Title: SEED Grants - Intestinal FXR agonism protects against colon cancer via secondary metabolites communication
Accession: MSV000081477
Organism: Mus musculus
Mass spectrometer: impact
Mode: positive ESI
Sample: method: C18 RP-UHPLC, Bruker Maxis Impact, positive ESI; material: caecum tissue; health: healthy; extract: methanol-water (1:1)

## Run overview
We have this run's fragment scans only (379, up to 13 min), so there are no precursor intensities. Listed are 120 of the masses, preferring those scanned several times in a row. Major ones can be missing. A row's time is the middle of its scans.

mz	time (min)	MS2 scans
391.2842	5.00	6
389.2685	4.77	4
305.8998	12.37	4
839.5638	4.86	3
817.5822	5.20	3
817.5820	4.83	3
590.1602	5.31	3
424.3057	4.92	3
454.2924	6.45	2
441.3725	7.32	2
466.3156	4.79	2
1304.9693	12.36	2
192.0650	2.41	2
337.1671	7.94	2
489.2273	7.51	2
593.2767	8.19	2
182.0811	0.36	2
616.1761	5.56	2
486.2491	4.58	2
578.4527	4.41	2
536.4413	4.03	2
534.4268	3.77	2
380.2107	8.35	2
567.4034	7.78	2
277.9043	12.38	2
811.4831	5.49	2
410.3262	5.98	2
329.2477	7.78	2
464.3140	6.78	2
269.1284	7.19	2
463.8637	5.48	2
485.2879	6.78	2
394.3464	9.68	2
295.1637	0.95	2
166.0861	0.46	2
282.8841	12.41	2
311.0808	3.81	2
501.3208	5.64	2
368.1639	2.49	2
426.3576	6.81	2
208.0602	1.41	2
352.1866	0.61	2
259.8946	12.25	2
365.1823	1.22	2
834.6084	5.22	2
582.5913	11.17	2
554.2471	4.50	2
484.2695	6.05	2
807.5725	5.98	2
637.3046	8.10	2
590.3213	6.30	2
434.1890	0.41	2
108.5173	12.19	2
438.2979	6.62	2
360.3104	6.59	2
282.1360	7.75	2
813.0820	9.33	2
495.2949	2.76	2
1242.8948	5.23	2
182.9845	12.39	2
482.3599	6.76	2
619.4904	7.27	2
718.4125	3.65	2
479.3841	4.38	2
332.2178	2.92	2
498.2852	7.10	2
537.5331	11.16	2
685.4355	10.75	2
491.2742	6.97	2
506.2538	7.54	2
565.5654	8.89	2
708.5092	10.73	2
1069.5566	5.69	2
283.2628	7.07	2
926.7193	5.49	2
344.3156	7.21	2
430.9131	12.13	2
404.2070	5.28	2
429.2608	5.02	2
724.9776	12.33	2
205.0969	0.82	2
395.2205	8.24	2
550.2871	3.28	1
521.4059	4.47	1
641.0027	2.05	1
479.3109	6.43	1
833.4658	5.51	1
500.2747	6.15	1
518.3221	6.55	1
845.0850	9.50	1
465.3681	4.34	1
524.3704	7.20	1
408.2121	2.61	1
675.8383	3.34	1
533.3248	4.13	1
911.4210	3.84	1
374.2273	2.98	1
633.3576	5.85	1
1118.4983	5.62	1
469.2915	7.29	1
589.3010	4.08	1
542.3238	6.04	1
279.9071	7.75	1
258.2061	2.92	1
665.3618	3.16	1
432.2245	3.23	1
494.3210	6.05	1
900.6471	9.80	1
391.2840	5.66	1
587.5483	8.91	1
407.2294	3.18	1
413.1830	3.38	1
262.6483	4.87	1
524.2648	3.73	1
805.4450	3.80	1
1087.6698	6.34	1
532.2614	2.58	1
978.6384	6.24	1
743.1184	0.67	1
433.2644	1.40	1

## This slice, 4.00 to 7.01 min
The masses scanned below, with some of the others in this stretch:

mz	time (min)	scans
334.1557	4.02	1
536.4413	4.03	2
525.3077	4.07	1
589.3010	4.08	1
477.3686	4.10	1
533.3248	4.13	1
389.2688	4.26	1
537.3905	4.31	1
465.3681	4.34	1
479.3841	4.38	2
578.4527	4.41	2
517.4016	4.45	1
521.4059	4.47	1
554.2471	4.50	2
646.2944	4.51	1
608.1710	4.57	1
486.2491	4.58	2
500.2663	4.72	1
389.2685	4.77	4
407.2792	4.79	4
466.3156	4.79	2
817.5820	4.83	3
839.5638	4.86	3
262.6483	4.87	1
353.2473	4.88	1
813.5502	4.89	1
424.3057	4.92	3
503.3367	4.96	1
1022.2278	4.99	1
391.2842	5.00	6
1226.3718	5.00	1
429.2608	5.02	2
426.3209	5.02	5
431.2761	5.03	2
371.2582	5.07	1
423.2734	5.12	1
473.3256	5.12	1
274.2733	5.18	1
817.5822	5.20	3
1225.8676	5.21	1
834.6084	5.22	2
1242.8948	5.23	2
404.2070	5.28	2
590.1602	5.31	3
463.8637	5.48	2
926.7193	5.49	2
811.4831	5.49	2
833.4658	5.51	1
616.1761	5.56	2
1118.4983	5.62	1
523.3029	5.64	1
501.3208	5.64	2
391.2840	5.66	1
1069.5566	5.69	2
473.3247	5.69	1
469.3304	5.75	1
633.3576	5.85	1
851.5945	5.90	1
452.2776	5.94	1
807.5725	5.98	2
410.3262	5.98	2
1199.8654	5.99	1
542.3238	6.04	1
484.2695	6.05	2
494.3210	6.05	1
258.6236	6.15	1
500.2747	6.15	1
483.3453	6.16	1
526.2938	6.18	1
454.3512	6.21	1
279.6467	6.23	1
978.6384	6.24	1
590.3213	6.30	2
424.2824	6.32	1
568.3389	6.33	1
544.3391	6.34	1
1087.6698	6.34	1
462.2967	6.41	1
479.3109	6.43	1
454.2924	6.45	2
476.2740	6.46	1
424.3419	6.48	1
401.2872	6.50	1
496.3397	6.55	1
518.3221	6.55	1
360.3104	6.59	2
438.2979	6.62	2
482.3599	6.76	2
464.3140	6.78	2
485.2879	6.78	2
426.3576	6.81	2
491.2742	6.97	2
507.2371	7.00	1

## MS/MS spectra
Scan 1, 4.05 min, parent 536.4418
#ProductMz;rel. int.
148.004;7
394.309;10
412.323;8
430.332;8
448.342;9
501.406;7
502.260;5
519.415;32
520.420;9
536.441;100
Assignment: Likely formula C31H57N3O4 ([M+H]+, ion C31H58N3O4+).

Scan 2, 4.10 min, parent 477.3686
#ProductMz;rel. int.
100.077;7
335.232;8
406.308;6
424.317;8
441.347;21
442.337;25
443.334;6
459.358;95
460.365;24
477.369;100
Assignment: Likely formula C28H48N2O4 ([M+H]+, ion C28H49N2O4+). Estimated probability 0.92. Class: Steroids and steroid derivatives.
Peaks:
  477.369 C28H49N2O4+ (precursor)
  460.365 C28H48N2O3+•
  459.358 C28H47N2O3+ loss of H2O
  441.347 C28H45N2O2+ loss of 2 H2O
  406.308 C28H40NO+
  335.232 C19H31N2O3+ loss of C9H18O
Ranked candidates for C28H48N2O4 [M+H]+:
  CC(CCC(=O)NCCCCN)C1CCC2C3C(=O)CC4CC(O)CCC4(C)C3CC(O)C12C (in silico) (0.14)
  none of these (0.86)

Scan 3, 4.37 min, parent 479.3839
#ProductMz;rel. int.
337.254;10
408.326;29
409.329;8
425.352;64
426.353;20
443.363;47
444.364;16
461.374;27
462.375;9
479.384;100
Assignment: Putrescine-CA, CC(CCC(=O)NCCCCN)C1CCC2C3C(O)CC4CC(O)CCC4(C)C3CC(O)C12C or a close isomer (C28H50N2O4, [M+H]+). Estimated probability 0.91. Class: Steroids and steroid derivatives.
Peaks:
  479.384 C28H51N2O4+ (precursor)
  461.374 C28H49N2O3+ loss of H2O
  443.363 C28H47N2O2+ loss of 2 H2O
  425.352 C28H45N2O+ loss of 3 H2O
  408.326 C28H42NO+
Ranked candidates for C28H50N2O4 [M+H]+:
  Putrescine-CA, CC(CCC(=O)NCCCCN)C1CCC2C3C(O)CC4CC(O)CCC4(C)C3CC(O)C12C (0.49)
  CC(CCC(=O)NCCCCN)C1CCC2C3C(O)C(O)C4CC(O)CCC4(C)C3CCC12C (in silico) (0.03)
  none of these (0.48)

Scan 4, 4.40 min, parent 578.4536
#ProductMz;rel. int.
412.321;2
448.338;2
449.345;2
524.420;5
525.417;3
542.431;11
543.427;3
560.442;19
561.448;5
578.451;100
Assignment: Likely formula C33H59N3O5 ([M+H]+, ion C33H60N3O5+). Estimated probability 0.91. Class: Steroids and steroid derivatives. A better scan would help confirm this.
Peaks:
  578.451 C33H60N3O5+ (precursor)
  561.448 C33H59N3O4+•
  560.442 C33H58N3O4+ loss of H2O
  542.431 C33H56N3O3+ loss of 2 H2O
  524.420 C33H54N3O2+ loss of 3 H2O
Ranked candidates for C33H59N3O5 [M+H]+:
  CC(=O)NCCCCNCCCNC(=O)CCC(C)C1CCC2C3C(O)C(O)C4CC(O)CCC4(C)C3CCC12C (0.17)
  N-acetyl-spermidine-CA, CC(=O)NCCCCNCCCNC(=O)CCC(C)C1CCC2C3C(O)CC4CC(O)CCC4(C)C3CC(O)C12C (0.17)
  CC(=O)NCCCNCCCCNC(=O)CCC(C)C1CCC2C3C(O)CC4CC(O)CCC4(C)C3CC(O)C12C (in silico) (0.12)
  none of these (0.54)

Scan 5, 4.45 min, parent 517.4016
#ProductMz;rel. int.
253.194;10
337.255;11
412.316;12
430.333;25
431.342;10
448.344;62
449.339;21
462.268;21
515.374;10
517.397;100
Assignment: Precursor loses C5H8 to 449.339.

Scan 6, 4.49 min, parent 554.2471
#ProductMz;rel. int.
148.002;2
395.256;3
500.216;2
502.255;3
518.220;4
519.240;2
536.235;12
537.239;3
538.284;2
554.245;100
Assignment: Precursor loses H2O to 536.235, 3 H2O to 500.216.

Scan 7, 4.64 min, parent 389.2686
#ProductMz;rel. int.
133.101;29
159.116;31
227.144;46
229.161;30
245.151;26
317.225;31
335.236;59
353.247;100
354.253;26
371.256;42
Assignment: Ion formula C24H37O4+; adduct and structure open.

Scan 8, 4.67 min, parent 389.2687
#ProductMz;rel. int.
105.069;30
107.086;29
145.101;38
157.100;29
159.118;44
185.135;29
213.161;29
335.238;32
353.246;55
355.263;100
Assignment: Ion formula C24H37O4+; adduct and structure open.

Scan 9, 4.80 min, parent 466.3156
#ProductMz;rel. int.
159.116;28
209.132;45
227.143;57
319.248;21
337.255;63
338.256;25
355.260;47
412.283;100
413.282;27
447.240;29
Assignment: Ion formula C26H44NO6+; adduct and structure open. A better scan would help confirm this.

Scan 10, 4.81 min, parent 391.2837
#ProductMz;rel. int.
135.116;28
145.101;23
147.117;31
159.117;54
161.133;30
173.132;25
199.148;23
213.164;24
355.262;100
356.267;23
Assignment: Likely formula C24H38O4 ([M+H]+, ion C24H39O4+). Estimated probability 0.81. Class: Steroids and steroid derivatives.
Peaks:
  355.262 C24H35O2+ loss of 2 H2O
  213.164 C16H21+ loss of C8H18O4
  199.148 C15H19+ loss of C9H20O4
  173.132 C13H17+
  161.133 C12H17+
  159.117 C12H15+
  147.117 C11H15+
  145.101 C11H13+
  135.116 C10H15+
Ranked candidates:
  CC(CCC(=O)O)C1CCC2C3CC(=O)C4CC(O)CCC4(C)C3CCC12C as [M+H]+ (0.16)
  3beta,7beta-Dihydroxychol-5-en-24-oic Acid, CC(CCC(=O)O)C1CCC2C3C(O)C=C4CC(O)CCC4(C)C3CCC12C as [M+H]+ (0.06)
  Muricholic acid, CC(CCC(=O)O)C1CCC2C3C(O)C(O)C4CC(O)CCC4(C)C3CCC12C as [M+H-H2O]+ (0.04)
  12alpha-hydroxy-3-oxo-5beta-cholan-24-oate, CC(CCC(=O)O)C1CCC2C3CCC4CC(=O)CCC4(C)C3CC(O)C12C as [M+H]+ (0.04)
  none of these (0.70)

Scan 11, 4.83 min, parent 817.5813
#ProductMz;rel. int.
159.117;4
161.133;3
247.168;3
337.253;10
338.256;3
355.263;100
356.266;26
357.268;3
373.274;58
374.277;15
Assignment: Ion formula C48H81O10+; adduct and structure open. Estimated probability 1.00.
Peaks:
  373.274 C24H37O3+
  355.263 C24H35O2+
  337.253 C24H33O+

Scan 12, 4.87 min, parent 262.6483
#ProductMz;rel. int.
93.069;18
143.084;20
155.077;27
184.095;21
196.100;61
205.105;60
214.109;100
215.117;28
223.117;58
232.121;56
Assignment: Unassigned.

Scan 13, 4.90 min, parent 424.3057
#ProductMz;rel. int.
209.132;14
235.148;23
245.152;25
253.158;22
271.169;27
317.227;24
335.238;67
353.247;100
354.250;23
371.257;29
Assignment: [M+NH4]+ of C24H38O5; best candidate, uncertain: 7-Ketodeoxycholic acid, CC(CCC(=O)O)C1CCC2C3C(=O)CC4CC(O)CCC4(C)C3CC(O)C12C. Estimated probability 0.66.
Peaks:
  371.257 C24H35O3+ loss of 2 H2O + NH3
  353.247 C24H33O2+
  335.238 C24H31O+
  209.132 C16H17+
Ranked candidates for C24H38O5 [M+NH4]+:
  7-Ketodeoxycholic acid, CC(CCC(=O)O)C1CCC2C3C(=O)CC4CC(O)CCC4(C)C3CC(O)C12C (0.66)
  none of these (0.34)

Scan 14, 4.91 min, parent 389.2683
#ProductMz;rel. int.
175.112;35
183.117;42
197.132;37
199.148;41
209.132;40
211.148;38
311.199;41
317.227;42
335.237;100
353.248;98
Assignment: Ion formula C24H37O4+; adduct and structure open. Possibly formed in the source. Estimated probability 1.00.
Peaks:
  353.248 C24H33O2+ loss of 2 H2O
  335.237 C24H31O+ loss of 3 H2O
  211.148 C16H19+ loss of C8H18O4
  209.132 C16H17+
  199.148 C15H19+ loss of C9H18O4
  197.132 C15H17+ loss of C9H20O4
  183.117 C14H15+

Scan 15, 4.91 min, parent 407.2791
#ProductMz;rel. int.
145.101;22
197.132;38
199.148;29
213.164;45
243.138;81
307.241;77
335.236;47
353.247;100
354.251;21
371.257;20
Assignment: C24H38O5, seen as [M+H]+. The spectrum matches 3-alpha-7-beta-12-keto, CC(CCC(=O)O)C1CCC2C3C(O)CC4CC(O)CCC4(C)C3CC(=O)C12C (MSI level 2).
Peaks:
  371.257 C24H35O3+ loss of 2 H2O
  353.247 C24H33O2+ loss of 3 H2O
  335.236 C24H31O+
  307.241 C23H31+
  213.164 C16H21+ loss of C8H18O5
  199.148 C15H19+
  197.132 C15H17+
  145.101 C11H13+

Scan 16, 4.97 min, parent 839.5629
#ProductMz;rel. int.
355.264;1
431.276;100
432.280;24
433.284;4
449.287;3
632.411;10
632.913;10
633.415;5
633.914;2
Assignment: Ion formula C48H80NaO10+; adduct and structure open. Estimated probability 1.00. Class: Steroids and steroid derivatives.
Peaks:
  431.276 C24H40NaO5+

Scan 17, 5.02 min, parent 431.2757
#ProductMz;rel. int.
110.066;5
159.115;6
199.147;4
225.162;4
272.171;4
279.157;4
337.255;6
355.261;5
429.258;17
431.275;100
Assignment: Ion formula C24H40NaO5+; adduct and structure open. A better scan would help confirm this.

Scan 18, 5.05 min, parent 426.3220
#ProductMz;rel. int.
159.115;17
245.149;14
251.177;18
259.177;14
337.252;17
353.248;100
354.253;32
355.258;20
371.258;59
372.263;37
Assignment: Best ion formula, uncertain: C24H44NO5+. Much of the strong signal is not assigned to this ion.

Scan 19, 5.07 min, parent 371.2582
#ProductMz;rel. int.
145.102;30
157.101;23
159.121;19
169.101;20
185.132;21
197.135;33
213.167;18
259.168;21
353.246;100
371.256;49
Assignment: Ion formula C24H35O3+; adduct and structure open. Estimated probability 0.99.
Peaks:
  371.256 C24H35O3+ (precursor)
  353.246 C24H33O2+ loss of H2O
  259.168 C17H23O2+ loss of C7H12O
  185.132 C14H17+ loss of C10H18O3
  169.101 C13H13+
  157.101 C12H13+

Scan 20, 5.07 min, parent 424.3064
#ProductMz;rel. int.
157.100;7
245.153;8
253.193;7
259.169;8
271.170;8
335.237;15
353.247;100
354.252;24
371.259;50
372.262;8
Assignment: Best ion formula, uncertain: C24H42NO5+. Estimated probability 0.90. Class: Steroids and steroid derivatives. A better scan would help confirm this.
Peaks:
  353.247 C24H33O2+
  335.237 C24H31O+
  157.100 C12H13+

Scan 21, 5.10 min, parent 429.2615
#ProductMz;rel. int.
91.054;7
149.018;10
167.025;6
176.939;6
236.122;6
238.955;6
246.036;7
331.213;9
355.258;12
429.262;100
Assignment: Best ion formula, uncertain: C24H38NaO5+. A better scan would help confirm this.

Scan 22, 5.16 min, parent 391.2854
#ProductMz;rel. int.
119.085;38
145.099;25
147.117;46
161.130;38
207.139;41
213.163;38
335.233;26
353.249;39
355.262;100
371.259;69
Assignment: Best ion formula, uncertain: C24H39O4+. A better scan would help confirm this.

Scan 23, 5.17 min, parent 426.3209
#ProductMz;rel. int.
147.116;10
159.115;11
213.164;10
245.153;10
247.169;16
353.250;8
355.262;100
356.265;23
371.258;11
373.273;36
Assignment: [M+NH4]+ of C24H40O5; a weak lead is cholic acid, CC(CCC(=O)O)C1CCC2C3C(O)CC4CC(O)CCC4(C)C3CC(O)C12C or something close to it. Estimated probability 0.65. Class: Steroids and steroid derivatives. A better scan would help confirm this.
Peaks:
  373.273 C24H37O3+ loss of 2 H2O + NH3
  355.262 C24H35O2+
  213.164 C16H21+
  147.116 C11H15+
Ranked candidates for C24H40O5 [M+NH4]+:
  Muricholic acid, CC(CCC(=O)O)C1CCC2C3C(O)C(O)C4CC(O)CCC4(C)C3CCC12C (0.09)
  cholic acid, CC(CCC(=O)O)C1CCC2C3C(O)CC4CC(O)CCC4(C)C3CC(O)C12C (0.09)
  CC(C(=O)O)C(C)C1CCC2C3C(O)CC4CC(O)CCC4(C)C3CC(O)C12C (0.03)
  none of these (0.79)

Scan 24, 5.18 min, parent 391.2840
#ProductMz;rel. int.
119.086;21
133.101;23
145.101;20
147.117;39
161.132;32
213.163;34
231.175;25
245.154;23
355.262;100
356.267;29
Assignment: Comes out with scan 23, and together they fit one molecule, C24H40O5, as [M+NH4]+ there and [M+H-H2O]+ here. [M+H-H2O]+ of cholic acid (C24H40O5); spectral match. CC(CCC(=O)O)C1CCC2C3C(O)CC4CC(O)CCC4(C)C3CC(O)C12C The isomer 1,3,12-Trihydroxycholan-24-oic acid (CC(CCC(=O)O)C1CCC2C3CCC4CC(O)CC(O)C4(C)C3CC(O)C12C) fits about as well. (Lipids and lipid-like molecules > Steroids and steroid derivatives).
Peaks:
  355.262 C24H35O2+ loss of 2 H2O
  245.154 C16H21O2+ loss of C8H18O2
  231.175 C16H23O+ loss of C8H16O3
  213.163 C16H21+ loss of C8H18O4
  161.132 C12H17+
  147.117 C11H15+
  145.101 C11H13+
  133.101 C10H13+
  119.086 C9H11+

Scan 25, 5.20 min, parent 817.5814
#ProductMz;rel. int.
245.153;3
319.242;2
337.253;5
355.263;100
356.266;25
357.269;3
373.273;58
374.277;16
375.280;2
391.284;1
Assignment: Ion formula C48H81O10+; adduct and structure open. Estimated probability 1.00. Class: Steroids and steroid derivatives.
Peaks:
  373.273 C24H37O3+
  355.263 C24H35O2+
  337.253 C24H33O+

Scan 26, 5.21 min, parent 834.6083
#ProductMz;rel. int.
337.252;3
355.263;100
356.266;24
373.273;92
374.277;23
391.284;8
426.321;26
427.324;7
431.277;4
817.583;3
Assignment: Ion formula C48H84NO10+; adduct and structure open. Estimated probability 0.97. Class: Steroids and steroid derivatives.
Peaks:
  426.321 C24H44NO5+
  391.284 C24H39O4+
  373.273 C24H37O3+
  355.263 C24H35O2+

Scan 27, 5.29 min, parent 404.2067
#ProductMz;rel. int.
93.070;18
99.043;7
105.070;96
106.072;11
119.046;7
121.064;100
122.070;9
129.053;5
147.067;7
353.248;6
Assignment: Likely formula C22H26O6 ([M+NH4]+, ion C22H30NO6+). Estimated probability 0.96.
Peaks:
  121.064 C8H9O+
  105.070 C8H9+
  99.043 C5H7O2+
  93.070 C7H9+
Ranked candidates for C22H26O6 [M+NH4]+:
  Cc1ccc(C2OC3COC(c4ccc(C)cc4)OC3C(C(O)CO)O2)cc1 (0.46)
  Cc1ccc(C2OCC(C(O)C(O)C3COC(c4ccc(C)cc4)O3)O2)cc1 (0.08)
  Cc1ccccc1C1OC2COC(c3ccccc3C)OC2C(C(O)CO)O1 (0.05)
  Cc1ccc(C2OCC(C3OC(c4ccc(C)cc4)OC3C(O)CO)O2)cc1 (0.05)
  none of these (0.36)

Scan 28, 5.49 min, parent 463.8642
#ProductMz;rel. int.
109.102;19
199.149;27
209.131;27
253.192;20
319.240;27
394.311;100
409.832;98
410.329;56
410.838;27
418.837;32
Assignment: Precursor loses 3 H2O to 409.832.

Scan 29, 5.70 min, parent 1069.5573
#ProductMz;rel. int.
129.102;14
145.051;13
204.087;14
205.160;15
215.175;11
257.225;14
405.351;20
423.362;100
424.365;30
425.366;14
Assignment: Low-mass fragments fit 129.102 C6H13N2O+.

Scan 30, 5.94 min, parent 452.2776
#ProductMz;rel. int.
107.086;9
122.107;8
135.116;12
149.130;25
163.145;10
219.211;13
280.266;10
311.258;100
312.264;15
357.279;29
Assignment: lysophosphatidylethanolamine; LPE 16:1; C21H42NO7P; [M+H]+.
Peaks:
  311.258 C19H35O3+ loss of C2H8NO4P
  219.211 C16H27+
  135.116 C10H15+
  107.086 C8H11+

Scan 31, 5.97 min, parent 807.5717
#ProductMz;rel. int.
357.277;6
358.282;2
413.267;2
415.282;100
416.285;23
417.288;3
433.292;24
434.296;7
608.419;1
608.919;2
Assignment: Ion formula C48H80NaO8+; adduct and structure open. Estimated probability 1.00. Class: Steroids and steroid derivatives.
Peaks:
  433.292 C24H42NaO5+
  415.282 C24H40NaO4+
  357.277 C24H37O2+

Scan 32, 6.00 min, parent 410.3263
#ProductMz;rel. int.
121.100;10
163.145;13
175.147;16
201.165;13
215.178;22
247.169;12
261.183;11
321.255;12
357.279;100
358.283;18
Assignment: Likely formula C24H40O4 ([M+NH4]+, ion C24H44NO4+).

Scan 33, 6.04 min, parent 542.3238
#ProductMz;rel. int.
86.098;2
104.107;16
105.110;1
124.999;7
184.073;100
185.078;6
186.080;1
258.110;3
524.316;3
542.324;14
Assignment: lysophosphatidylcholine; LPC 20:5; C28H48NO7P; [M+H]+.
Peaks:
  542.324 C28H49NO7P+ (precursor)
  184.073 C5H15NO4P+
  124.999 C2H6O4P+
  104.107 C5H14NO+

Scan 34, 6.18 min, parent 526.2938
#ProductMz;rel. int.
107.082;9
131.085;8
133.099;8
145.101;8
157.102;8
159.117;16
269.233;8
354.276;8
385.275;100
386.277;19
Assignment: lysophosphatidylethanolamine; LPE 22:6; C27H44NO7P; [M+H]+.
Peaks:
  159.117 C12H15+
  157.102 C12H13+
  145.101 C11H13+
  131.085 C10H11+

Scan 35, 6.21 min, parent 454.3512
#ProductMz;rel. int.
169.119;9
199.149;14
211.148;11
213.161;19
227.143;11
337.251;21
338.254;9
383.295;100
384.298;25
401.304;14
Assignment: Tentative formulas, best first: C26H48NO5+, score 0.33.

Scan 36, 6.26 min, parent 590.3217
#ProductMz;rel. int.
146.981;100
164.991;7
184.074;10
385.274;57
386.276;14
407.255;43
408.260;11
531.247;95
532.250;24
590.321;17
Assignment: Tentatively the lipid LPC 22:6 (C30H50NO7P, [M+Na]+). Estimated probability 0.66.
Peaks:
  590.321 C30H50NNaO7P+ (precursor)
  531.247 C27H41NaO7P+ loss of C3H9N
  385.274 C25H37O3+
  164.991 C2H7NaO5P+
  146.981 C2H5NaO4P+

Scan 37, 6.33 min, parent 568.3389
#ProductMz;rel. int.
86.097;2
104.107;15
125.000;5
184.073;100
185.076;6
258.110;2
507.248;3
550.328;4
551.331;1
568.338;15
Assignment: Comes out with scan 36, and the two masses fit one molecule, C30H50NO7P, as [M+Na]+ there and [M+H]+ here. Lipid: LPC 22:6 (C30H50NO7P, [M+H]+).
Peaks:
  568.338 C30H51NO7P+ (precursor)
  550.328 C30H49NO6P+ loss of H2O
  184.073 C5H15NO4P+
  125.000 C2H6O4P+
  104.107 C5H14NO+

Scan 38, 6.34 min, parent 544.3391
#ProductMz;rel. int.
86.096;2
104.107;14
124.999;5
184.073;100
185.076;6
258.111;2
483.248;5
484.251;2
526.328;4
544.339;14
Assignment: Lipid: LPC 20:4 (C28H50NO7P, [M+H]+).
Peaks:
  544.339 C28H51NO7P+ (precursor)
  184.073 C5H15NO4P+
  124.999 C2H6O4P+
  104.107 C5H14NO+

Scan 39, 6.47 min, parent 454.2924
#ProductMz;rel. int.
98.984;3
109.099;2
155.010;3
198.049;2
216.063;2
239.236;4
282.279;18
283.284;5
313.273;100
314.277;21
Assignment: LPE 16:0, C21H44NO7P, [M+H]+; lysophosphatidylethanolamine by its class-specific fragments.
Peaks:
  313.273 C19H37O3+ loss of C2H8NO4P
  282.279 C18H36NO+ loss of C3H9O6P
  239.236 C16H31O+

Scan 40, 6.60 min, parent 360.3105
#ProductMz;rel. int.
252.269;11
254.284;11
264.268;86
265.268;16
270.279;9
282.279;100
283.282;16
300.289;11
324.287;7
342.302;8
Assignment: Tentatively the lipid Cer 20:0;O3 (C20H41NO4, [M+H]+). Estimated probability 0.69.
Peaks:
  300.289 C18H38NO2+ loss of C2H4O2
  282.279 C18H36NO+ loss of C2H6O3
  270.279 C17H36NO+ loss of C3H6O3
  264.268 C18H34N+
  254.284 C17H36N+ loss of C3H6O4
  252.269 C17H34N+ loss of C3H8O4

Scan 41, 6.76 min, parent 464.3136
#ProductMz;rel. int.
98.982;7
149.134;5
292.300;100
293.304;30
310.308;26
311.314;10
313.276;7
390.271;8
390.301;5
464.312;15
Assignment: Likely formula C23H46NO6P ([M+H]+, ion C23H47NO6P+). A better scan would help confirm this. Estimated probability 0.74.
Peaks:
  464.312 C23H47NO6P+ (precursor)
  292.300 C20H38N+ loss of C3H9O6P

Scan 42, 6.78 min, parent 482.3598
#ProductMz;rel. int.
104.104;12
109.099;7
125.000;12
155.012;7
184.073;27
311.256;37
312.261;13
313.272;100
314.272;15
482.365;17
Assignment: Ion formula C24H53NO6P+; adduct and structure open. A better scan would help confirm this.

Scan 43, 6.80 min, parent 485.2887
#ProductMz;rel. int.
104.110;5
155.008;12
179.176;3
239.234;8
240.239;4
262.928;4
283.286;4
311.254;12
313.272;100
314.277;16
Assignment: Tentatively the lipid LPG 16:0 (C22H45O9P, [M+H]+). A better scan would help confirm this. Estimated probability 0.68.
Peaks:
  313.272 C19H37O3+ loss of C3H9O6P

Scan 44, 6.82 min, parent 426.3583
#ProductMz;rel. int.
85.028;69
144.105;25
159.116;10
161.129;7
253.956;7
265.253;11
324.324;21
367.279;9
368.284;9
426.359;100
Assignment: Best ion formula, uncertain: C25H48NO4+.

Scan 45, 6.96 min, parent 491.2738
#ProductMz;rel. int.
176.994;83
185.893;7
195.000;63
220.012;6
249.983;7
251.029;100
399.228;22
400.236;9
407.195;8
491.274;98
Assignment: Tentatively the lipid LPG O-16:1 (C22H45O8P, [M+Na]+).

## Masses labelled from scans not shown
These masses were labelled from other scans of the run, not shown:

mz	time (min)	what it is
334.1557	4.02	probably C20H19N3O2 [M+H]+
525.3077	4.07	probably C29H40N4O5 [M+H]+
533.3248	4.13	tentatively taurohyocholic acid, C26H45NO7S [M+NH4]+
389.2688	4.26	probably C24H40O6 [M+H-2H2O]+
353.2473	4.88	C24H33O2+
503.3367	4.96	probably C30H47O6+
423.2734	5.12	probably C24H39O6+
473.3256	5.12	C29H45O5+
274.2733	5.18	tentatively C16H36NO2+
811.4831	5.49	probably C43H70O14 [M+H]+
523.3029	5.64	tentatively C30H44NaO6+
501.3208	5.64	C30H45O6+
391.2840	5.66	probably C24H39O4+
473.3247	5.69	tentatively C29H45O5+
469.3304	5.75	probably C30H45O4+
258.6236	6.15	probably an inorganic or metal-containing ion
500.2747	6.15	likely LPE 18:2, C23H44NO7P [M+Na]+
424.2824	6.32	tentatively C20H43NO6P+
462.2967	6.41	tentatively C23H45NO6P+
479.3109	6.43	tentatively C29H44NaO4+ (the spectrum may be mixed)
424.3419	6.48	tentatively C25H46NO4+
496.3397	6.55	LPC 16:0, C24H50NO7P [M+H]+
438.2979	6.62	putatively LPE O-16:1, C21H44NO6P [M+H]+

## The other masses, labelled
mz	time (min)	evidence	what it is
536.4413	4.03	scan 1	probably C31H57N3O4 [M+H]+
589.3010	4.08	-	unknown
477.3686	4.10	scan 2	probably C28H48N2O4 [M+H]+
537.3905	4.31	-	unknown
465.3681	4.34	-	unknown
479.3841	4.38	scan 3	Putrescine-CA or an isomer, C28H50N2O4 [M+H]+
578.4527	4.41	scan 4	probably C33H59N3O5 [M+H]+
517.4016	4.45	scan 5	unknown
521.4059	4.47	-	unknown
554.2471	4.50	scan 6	unknown
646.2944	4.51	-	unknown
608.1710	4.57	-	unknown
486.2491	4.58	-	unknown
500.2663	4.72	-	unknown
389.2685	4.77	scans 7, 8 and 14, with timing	probably [M+H-H2O]+ of the molecule that gives 407.2792 (putatively 3-alpha-7-beta-12-keto)
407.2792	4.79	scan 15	putatively 3-alpha-7-beta-12-keto, C24H38O5 [M+H]+
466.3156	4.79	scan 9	probably C26H44NO6+
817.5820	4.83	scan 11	C48H81O10+
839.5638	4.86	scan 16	C48H80NaO10+
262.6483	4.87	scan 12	unknown
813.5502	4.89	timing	probably [2M+H]+ of the molecule that gives 424.3057 (tentatively 7-Ketodeoxycholic acid)
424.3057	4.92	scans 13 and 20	tentatively 7-Ketodeoxycholic acid, C24H38O5 [M+NH4]+
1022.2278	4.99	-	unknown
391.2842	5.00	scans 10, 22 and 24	putatively cholic acid or an isomer, C24H40O5 [M+H-H2O]+
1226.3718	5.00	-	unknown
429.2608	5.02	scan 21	tentatively C24H38NaO5+
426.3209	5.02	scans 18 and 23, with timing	probably [M+NH4]+ of the molecule that gives 391.2842 (putatively cholic acid or an isomer)
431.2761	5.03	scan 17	probably C24H40NaO5+
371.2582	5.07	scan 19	C24H35O3+
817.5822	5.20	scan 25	C48H81O10+
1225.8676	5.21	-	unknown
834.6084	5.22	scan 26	C48H84NO10+
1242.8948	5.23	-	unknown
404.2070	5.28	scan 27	probably C22H26O6 [M+NH4]+
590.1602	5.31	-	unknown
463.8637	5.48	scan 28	unknown
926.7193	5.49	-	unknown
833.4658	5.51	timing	probably [M+Na]+ of the molecule that gives 811.4831 (C43H70O14)
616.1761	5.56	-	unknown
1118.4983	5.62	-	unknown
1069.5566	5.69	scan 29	unknown
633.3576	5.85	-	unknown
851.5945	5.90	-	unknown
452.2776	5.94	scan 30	LPE 16:1, C21H42NO7P [M+H]+
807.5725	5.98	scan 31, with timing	probably [2M+Na]+ of the molecule that gives 410.3262 (C24H40O4)
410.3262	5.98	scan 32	probably C24H40O4 [M+NH4]+
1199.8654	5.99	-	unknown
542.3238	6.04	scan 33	LPC 20:5, C28H48NO7P [M+H]+
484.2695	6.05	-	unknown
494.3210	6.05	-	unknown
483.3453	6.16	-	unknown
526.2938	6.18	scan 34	LPE 22:6, C27H44NO7P [M+H]+
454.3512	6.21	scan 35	unknown
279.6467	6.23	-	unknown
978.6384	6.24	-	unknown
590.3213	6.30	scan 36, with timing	probably [M+Na]+ of the molecule that gives 568.3389 (LPC 22:6)
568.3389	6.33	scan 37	LPC 22:6, C30H50NO7P [M+H]+
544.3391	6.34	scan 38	LPC 20:4, C28H50NO7P [M+H]+
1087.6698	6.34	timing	probably [2M+H]+ of the molecule that gives 544.3391 (LPC 20:4)
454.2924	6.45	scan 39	LPE 16:0, C21H44NO7P [M+H]+
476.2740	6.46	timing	probably [M+Na]+ of the molecule that gives 454.2924 (LPE 16:0)
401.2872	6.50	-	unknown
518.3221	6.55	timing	probably [M+Na]+ of the molecule that gives 496.3397 (LPC 16:0)
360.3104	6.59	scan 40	tentatively Cer 20:0;O3, C20H41NO4 [M+H]+
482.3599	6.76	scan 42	probably C24H53NO6P+
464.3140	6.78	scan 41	probably C23H46NO6P [M+H]+
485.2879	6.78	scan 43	tentatively LPG 16:0, C22H45O9P [M+H]+
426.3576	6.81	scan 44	tentatively C25H48NO4+
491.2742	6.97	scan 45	tentatively LPG O-16:1, C22H45O8P [M+Na]+
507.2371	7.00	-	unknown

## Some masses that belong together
- At 4.79 min, 2 masses probably come from one molecule, putatively 3-alpha-7-beta-12-keto (C24H38O5): 407.2792 [M+H]+ and 389.2685 [M+H-H2O]+.
- At 4.92 min, 2 masses probably come from one molecule, tentatively 7-Ketodeoxycholic acid (C24H38O5): 424.3057 [M+NH4]+ and 813.5502 [2M+H]+.
- At 5.00 min, 2 masses probably come from one molecule, putatively cholic acid or an isomer (C24H40O5): 391.2842 [M+H-H2O]+ and 426.3209 [M+NH4]+.
- At 5.49 min, 2 masses probably come from one molecule, C43H70O14: 811.4831 [M+H]+ and 833.4658 [M+Na]+.
- At 5.98 min, 2 masses probably come from one molecule, C24H40O4: 410.3262 [M+NH4]+ and 807.5725 [2M+Na]+.
- At 6.33 min, 2 masses probably come from one molecule, LPC 22:6 (C30H50NO7P): 568.3389 [M+H]+ and 590.3213 [M+Na]+.
- At 6.34 min, 2 masses probably come from one molecule, LPC 20:4 (C28H50NO7P): 544.3391 [M+H]+ and 1087.6698 [2M+H]+.
- At 6.45 min, 2 masses probably come from one molecule, LPE 16:0 (C21H44NO7P): 454.2924 [M+H]+ and 476.2740 [M+Na]+.
- At 6.55 min, 2 masses probably come from one molecule, LPC 16:0 (C24H50NO7P): 496.3397 [M+H]+ and 518.3221 [M+Na]+.